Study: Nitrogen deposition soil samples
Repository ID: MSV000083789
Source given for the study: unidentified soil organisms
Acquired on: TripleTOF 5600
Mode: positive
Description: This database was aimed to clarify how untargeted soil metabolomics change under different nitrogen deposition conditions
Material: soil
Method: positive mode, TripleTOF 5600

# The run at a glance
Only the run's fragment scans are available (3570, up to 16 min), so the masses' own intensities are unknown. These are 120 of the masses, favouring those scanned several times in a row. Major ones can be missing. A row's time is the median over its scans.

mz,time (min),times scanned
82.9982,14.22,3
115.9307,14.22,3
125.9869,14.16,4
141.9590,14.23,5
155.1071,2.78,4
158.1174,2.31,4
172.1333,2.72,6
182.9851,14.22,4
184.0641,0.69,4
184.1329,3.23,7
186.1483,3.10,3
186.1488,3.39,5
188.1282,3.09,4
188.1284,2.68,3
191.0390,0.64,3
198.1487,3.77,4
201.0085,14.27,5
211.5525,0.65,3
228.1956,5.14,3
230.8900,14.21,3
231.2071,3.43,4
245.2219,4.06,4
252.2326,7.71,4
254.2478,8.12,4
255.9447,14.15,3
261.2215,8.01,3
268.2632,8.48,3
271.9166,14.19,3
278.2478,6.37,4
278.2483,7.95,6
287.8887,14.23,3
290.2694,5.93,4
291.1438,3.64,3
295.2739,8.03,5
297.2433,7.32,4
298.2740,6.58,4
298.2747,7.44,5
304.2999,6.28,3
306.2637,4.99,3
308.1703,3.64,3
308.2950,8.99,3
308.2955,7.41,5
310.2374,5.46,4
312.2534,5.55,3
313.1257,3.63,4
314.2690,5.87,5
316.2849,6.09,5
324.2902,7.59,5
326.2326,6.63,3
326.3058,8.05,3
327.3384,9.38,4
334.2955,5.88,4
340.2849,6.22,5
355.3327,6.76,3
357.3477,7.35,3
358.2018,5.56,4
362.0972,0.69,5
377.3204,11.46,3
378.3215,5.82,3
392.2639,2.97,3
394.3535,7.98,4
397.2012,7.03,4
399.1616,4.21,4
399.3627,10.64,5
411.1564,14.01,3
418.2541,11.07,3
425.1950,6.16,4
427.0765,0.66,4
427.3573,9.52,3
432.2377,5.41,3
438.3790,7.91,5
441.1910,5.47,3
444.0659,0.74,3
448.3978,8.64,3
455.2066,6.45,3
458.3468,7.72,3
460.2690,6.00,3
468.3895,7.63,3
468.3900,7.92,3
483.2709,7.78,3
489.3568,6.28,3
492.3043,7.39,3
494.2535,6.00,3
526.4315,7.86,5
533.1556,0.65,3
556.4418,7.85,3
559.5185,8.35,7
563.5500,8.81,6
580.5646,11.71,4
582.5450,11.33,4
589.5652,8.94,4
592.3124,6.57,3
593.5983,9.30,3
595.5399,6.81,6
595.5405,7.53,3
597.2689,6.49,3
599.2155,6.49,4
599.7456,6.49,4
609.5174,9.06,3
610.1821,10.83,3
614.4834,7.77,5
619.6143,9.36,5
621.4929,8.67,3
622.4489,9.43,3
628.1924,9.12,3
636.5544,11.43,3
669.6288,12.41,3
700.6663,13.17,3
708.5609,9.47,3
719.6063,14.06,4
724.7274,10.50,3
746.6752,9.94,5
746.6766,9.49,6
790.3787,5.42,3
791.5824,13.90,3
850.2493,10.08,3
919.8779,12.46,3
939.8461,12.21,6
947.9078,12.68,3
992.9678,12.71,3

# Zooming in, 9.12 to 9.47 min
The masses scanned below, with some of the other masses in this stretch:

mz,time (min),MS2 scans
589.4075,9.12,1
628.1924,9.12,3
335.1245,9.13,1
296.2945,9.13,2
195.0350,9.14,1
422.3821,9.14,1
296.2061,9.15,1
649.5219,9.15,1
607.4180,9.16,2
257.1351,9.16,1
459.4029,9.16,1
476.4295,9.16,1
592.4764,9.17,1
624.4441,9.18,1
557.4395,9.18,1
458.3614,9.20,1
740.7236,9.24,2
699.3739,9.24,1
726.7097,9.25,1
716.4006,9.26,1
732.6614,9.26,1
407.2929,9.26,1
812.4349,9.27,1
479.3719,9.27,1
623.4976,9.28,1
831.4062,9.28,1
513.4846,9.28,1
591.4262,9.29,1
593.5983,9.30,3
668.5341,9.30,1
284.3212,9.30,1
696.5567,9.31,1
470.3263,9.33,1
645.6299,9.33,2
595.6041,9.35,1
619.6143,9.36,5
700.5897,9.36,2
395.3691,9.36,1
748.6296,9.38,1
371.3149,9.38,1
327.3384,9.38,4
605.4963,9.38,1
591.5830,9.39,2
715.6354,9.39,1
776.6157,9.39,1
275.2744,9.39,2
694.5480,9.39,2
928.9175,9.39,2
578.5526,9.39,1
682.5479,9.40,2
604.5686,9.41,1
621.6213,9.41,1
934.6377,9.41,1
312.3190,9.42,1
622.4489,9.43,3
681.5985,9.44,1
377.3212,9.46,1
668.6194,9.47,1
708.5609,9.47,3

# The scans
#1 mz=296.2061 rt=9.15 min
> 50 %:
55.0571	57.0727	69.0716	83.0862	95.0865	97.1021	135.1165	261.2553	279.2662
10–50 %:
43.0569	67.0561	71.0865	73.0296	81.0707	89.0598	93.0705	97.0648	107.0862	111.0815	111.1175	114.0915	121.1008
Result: By mass alone: 97.1021 C7H13+, 95.0865 C7H11+, 93.0705 C7H9+, 83.0862 C6H11+, 81.0707 C6H9+.

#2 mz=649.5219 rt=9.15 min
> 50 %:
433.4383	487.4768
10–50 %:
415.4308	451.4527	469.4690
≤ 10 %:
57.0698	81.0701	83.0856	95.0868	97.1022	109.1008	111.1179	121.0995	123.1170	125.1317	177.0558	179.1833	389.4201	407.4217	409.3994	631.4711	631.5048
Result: Fragments: 487.4768 C30H63O4+, 451.4527 C30H59O2+, 109.1008 C8H13+, 97.1022 C7H13+. Likely formula C36H72O9 ([M+H]+, ion C36H73O9+). Likely class: Fatty Acyls.
Ranked candidates for C36H72O9 [M+H]+:
1-(O-glucopyranosyl)-(1,3R,27S,29R)-triacontanetetrol, CC(O)CC(O)CCCCCCCCCCCCCCCCCCCCCCCC(O)CCOC1OC(CO)C(O)C(O)C1O, p=44%
something else, p=56%

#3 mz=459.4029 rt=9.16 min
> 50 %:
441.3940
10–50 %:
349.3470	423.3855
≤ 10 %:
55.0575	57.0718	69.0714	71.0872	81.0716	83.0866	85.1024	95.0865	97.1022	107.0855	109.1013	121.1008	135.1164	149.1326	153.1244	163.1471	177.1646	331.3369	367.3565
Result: Assigned ions: 441.3940 C27H53O4+, 423.3855 C27H51O3+, 349.3470 C24H45O+. Likely the lipid MG 24:0;O (C27H54O5, [M+H]+).

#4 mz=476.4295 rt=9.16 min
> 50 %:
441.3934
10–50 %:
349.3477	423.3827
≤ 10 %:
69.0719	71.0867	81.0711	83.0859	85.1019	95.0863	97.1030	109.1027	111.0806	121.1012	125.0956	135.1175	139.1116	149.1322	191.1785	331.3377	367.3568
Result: Comes out with scan 3, and the two masses fit one molecule, C27H54O5, as [M+H]+ there and [M+NH4]+ here. Likely the lipid MG 24:0;O (C27H54O5, [M+NH4]+).

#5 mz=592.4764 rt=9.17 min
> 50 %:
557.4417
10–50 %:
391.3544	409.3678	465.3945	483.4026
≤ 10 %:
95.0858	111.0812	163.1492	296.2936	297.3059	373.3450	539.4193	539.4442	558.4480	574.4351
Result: Fragments: 557.4417 C32H61O7+, 483.4026 C29H55O5+, 465.3945 C29H53O4+. [M+NH4]+ of C32H62O8; a weak lead is bis[(2S)-2,3-dihydroxypropyl] hexacosanedioate, O=C(CCCCCCCCCCCCCCCCCCCCCCCCC(=O)OCC(O)CO)OCC(O)CO or something close to it. Likely class: Glycerolipids.

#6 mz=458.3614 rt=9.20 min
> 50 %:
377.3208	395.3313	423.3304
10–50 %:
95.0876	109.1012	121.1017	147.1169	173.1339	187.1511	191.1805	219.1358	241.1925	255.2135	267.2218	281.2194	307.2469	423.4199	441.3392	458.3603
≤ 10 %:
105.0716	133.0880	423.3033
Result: Fragment formulas: 395.3313 C28H43O+, 377.3208 C28H41+. Ion formula probably C29H48NO3+.

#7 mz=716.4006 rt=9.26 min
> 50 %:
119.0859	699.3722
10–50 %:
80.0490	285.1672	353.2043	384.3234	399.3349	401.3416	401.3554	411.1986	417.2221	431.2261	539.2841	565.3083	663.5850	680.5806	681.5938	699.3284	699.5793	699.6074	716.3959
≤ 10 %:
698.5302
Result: Losses from the precursor: NH3 to 699.3722. By mass alone: 119.0859 C9H11+.

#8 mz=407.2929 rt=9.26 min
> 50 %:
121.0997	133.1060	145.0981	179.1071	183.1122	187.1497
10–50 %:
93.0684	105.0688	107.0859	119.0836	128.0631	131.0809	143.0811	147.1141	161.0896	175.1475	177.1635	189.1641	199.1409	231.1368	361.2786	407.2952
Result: By mass alone: 131.0809 C5H11N2O2+, 107.0859 C8H11+.

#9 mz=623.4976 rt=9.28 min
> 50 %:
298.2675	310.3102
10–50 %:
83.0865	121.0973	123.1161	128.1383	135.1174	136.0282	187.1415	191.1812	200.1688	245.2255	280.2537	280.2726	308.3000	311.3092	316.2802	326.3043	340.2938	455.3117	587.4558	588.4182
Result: By mass alone: 135.1174 C10H15+, 83.0865 C6H11+.

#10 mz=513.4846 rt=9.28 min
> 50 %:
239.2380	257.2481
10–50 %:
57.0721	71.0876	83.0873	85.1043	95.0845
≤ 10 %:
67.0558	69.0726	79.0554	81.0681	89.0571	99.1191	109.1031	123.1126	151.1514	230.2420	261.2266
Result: The ion at 257.2481 would be the monomer if this is a proton-bound dimer. Ranked ion formulas (unconfirmed): C32H65O4+, score 0.32.

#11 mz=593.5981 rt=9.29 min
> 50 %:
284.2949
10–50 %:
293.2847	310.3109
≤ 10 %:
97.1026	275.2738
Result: Fragments: 310.3109 C20H40NO+, 293.2847 C20H37O+, 284.2949 C18H38NO+, 275.2738 C20H35+. Ion formula probably C38H77N2O2+.

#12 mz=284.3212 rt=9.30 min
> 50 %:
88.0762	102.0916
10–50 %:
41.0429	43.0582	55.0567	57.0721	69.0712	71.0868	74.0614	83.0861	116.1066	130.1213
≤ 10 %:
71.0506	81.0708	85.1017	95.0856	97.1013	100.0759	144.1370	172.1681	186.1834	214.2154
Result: By mass alone: 83.0861 C6H11+, 81.0708 C6H9+, 74.0614 C3H8NO+, 71.0868 C5H11+, 69.0712 C5H9+.

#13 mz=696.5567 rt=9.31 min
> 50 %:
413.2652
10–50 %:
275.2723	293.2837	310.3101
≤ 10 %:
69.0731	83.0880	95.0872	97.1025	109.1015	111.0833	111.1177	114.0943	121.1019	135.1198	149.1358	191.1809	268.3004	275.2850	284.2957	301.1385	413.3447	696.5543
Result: Ranked ion formulas (unconfirmed): C44H74NO5+, score 0.32. By mass alone: 121.1019 C9H13+, 111.1177 C8H15+, 109.1015 C8H13+, 97.1025 C7H13+.

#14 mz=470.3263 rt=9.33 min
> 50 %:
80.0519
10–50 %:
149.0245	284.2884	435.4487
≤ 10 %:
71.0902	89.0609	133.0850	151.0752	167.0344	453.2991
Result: Composition C29H44NO4+; not identified further. This scan alone may not settle the call. Some main peaks are unassigned, so the spectrum may be mixed.

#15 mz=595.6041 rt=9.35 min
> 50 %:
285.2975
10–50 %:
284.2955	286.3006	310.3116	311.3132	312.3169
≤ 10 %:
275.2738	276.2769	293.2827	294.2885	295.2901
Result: Ion formula probably C38H77N2O2+. The selected precursor is its M+2 isotope peak.

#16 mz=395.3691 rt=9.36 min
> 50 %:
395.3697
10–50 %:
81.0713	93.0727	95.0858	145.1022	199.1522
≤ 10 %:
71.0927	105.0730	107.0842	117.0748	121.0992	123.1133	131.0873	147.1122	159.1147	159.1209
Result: By mass alone: 147.1122 C6H15N2O2+, 145.1022 C11H13+, 95.0858 C7H11+, 81.0713 C6H9+.

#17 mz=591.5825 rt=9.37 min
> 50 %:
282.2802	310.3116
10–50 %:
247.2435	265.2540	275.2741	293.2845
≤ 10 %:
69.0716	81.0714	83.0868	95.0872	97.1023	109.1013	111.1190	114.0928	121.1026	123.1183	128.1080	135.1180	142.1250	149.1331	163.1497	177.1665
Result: Peaks explained: 310.3116 C20H40NO+, 293.2845 C20H37O+, 282.2802 C18H36NO+, 265.2540 C18H33O+. Ion formula probably C38H75N2O2+.

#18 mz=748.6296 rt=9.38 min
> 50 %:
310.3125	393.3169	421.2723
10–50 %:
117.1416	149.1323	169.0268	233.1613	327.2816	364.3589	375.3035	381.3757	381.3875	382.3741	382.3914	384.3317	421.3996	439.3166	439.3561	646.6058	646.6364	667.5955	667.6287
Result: Unassigned.

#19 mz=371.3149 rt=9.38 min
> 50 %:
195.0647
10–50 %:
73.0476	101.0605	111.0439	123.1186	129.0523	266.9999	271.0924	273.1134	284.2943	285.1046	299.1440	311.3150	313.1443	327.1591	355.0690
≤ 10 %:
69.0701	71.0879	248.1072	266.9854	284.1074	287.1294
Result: Fragments: 111.0439 C6H7O2+, 101.0605 C5H9O2+. Ion formula probably C22H43O4+.

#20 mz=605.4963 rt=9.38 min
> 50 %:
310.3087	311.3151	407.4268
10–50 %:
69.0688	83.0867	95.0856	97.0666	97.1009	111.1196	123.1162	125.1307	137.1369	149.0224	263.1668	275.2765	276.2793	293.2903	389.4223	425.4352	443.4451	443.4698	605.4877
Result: Ion formula probably C34H69O8+. This scan alone may not settle the call.

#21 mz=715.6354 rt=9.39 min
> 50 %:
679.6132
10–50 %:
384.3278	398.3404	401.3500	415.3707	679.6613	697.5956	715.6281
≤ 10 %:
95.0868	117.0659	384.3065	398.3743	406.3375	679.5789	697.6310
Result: Ranked ion formulas (unconfirmed): C45H83N2O4+, score 0.22. Losses from the precursor: HCl to 679.6613, 2 H2O to 679.6132.

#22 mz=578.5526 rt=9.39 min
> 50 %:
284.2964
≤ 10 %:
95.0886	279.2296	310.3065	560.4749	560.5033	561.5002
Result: Ranked ion formulas (unconfirmed): C37H72NO3+, score 0.60. The first would be C37H71NO3 as [M+H]+. If C37H72NO3+: assigned product ions: 284.2964 C18H38NO+, 279.2296 C18H31O2+.

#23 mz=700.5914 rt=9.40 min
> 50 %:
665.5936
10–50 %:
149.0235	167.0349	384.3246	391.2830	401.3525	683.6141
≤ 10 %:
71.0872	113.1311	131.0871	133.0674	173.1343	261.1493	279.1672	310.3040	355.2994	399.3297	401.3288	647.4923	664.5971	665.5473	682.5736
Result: Assigned product ions: 391.2830 C24H39O4+, 384.3246 C26H42NO+, 355.2994 C25H39O+, 167.0349 C8H7O4+, 149.0235 C8H5O3+, 113.1311 C8H17+. Ion formula probably C44H78NO5+.

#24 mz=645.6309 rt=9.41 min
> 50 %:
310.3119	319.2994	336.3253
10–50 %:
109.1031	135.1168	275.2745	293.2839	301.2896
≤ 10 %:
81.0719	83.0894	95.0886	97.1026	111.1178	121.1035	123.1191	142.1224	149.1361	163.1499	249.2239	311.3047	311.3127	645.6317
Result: [M+H]+ of C42H80N2O2; a weak lead is N-[6-[[(Z)-octadec-9-enoyl]amino]hexyl]octadec-9-enamide, CCCCCCCCC=CCCCCCCCC(=O)NCCCCCCNC(=O)CCCCCCCC=CCCCCCCCC or something close to it. This scan alone may not settle the call.

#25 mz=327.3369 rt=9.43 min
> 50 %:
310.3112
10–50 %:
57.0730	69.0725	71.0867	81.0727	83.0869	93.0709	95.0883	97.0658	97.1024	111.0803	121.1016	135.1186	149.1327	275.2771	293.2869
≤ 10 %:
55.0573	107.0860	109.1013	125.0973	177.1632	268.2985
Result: Assigned ions: 310.3112 C20H40NO+, 149.1327 C11H17+, 111.0803 C7H11O+, 97.1024 C7H13+, 93.0709 C7H9+, 83.0869 C6H11+. Likely formula C20H42N2O ([M+H]+, ion C20H43N2O+).

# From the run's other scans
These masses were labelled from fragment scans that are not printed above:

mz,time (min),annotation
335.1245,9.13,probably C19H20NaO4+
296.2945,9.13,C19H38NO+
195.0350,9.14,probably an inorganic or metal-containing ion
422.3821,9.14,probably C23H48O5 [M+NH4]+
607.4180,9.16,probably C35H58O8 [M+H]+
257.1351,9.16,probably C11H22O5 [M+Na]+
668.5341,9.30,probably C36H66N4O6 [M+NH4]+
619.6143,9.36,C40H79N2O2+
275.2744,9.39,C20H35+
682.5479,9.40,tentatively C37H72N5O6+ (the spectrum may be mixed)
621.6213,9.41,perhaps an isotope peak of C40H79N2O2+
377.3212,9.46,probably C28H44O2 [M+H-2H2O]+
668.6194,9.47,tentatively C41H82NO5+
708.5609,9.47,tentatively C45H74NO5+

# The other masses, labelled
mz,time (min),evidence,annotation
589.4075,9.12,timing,probably [M+H-H2O]+ of the molecule that gives 607.4180 (C35H58O8)
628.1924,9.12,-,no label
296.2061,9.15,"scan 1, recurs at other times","no label (perhaps background, or a peak's tail)"
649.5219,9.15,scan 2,probably C36H72O9 [M+H]+
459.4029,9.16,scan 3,"likely MG 24:0;O, C27H54O5 [M+H]+"
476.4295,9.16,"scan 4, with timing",probably [M+NH4]+ of the molecule that gives 459.4029 (likely MG 24:0;O)
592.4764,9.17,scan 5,"tentatively bis[(2S)-2,3-dihydroxypropyl] hexacosanedioate or an isomer, C32H62O8 [M+NH4]+"
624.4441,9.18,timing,probably [M+NH4]+ of the molecule that gives 607.4180 (C35H58O8)
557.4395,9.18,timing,probably [M+H-H2O]+ of the molecule that gives 592.4764 (C32H62O8)
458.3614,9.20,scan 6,tentatively C29H48NO3+
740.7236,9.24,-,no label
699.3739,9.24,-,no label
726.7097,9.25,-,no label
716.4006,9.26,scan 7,no label
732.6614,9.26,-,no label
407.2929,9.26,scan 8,no label
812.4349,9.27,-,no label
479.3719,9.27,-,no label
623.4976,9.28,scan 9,no label
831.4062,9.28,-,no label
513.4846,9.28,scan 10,no label
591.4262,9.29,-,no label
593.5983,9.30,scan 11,tentatively C38H77N2O2+
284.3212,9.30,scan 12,no label
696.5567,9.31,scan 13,no label
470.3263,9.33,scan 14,probably C29H44NO4+ (the spectrum may be mixed)
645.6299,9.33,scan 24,"tentatively N-[6-[[(Z)-octadec-9-enoyl]amino]hexyl]octadec-9-enamide or an isomer, C42H80N2O2 [M+H]+, usually a lab contaminant"
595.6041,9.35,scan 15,perhaps an isotope peak of C38H77N2O2+
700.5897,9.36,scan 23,tentatively C44H78NO5+
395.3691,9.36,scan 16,no label
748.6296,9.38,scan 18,no label
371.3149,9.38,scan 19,tentatively C22H43O4+
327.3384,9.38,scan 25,probably C20H42N2O [M+H]+
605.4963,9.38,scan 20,tentatively C34H69O8+
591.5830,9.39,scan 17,tentatively C38H75N2O2+
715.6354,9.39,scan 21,no label
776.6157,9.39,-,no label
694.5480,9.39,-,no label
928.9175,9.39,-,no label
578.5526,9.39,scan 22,no label
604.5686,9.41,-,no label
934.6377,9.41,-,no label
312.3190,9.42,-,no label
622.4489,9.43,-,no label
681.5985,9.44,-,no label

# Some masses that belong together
- At 9.16 min, 3 masses probably come from one molecule, C35H58O8: 607.4180 [M+H]+, 624.4441 [M+NH4]+ and 589.4075 [M+H-H2O]+.
- At 9.16 min, 2 masses probably come from one molecule, likely MG 24:0;O (C27H54O5): 459.4029 [M+H]+ and 476.4295 [M+NH4]+.
- At 9.17 min, 2 masses probably come from one molecule, tentatively bis[(2S)-2,3-dihydroxypropyl] hexacosanedioate or an isomer (C32H62O8): 592.4764 [M+NH4]+ and 557.4395 [M+H-H2O]+.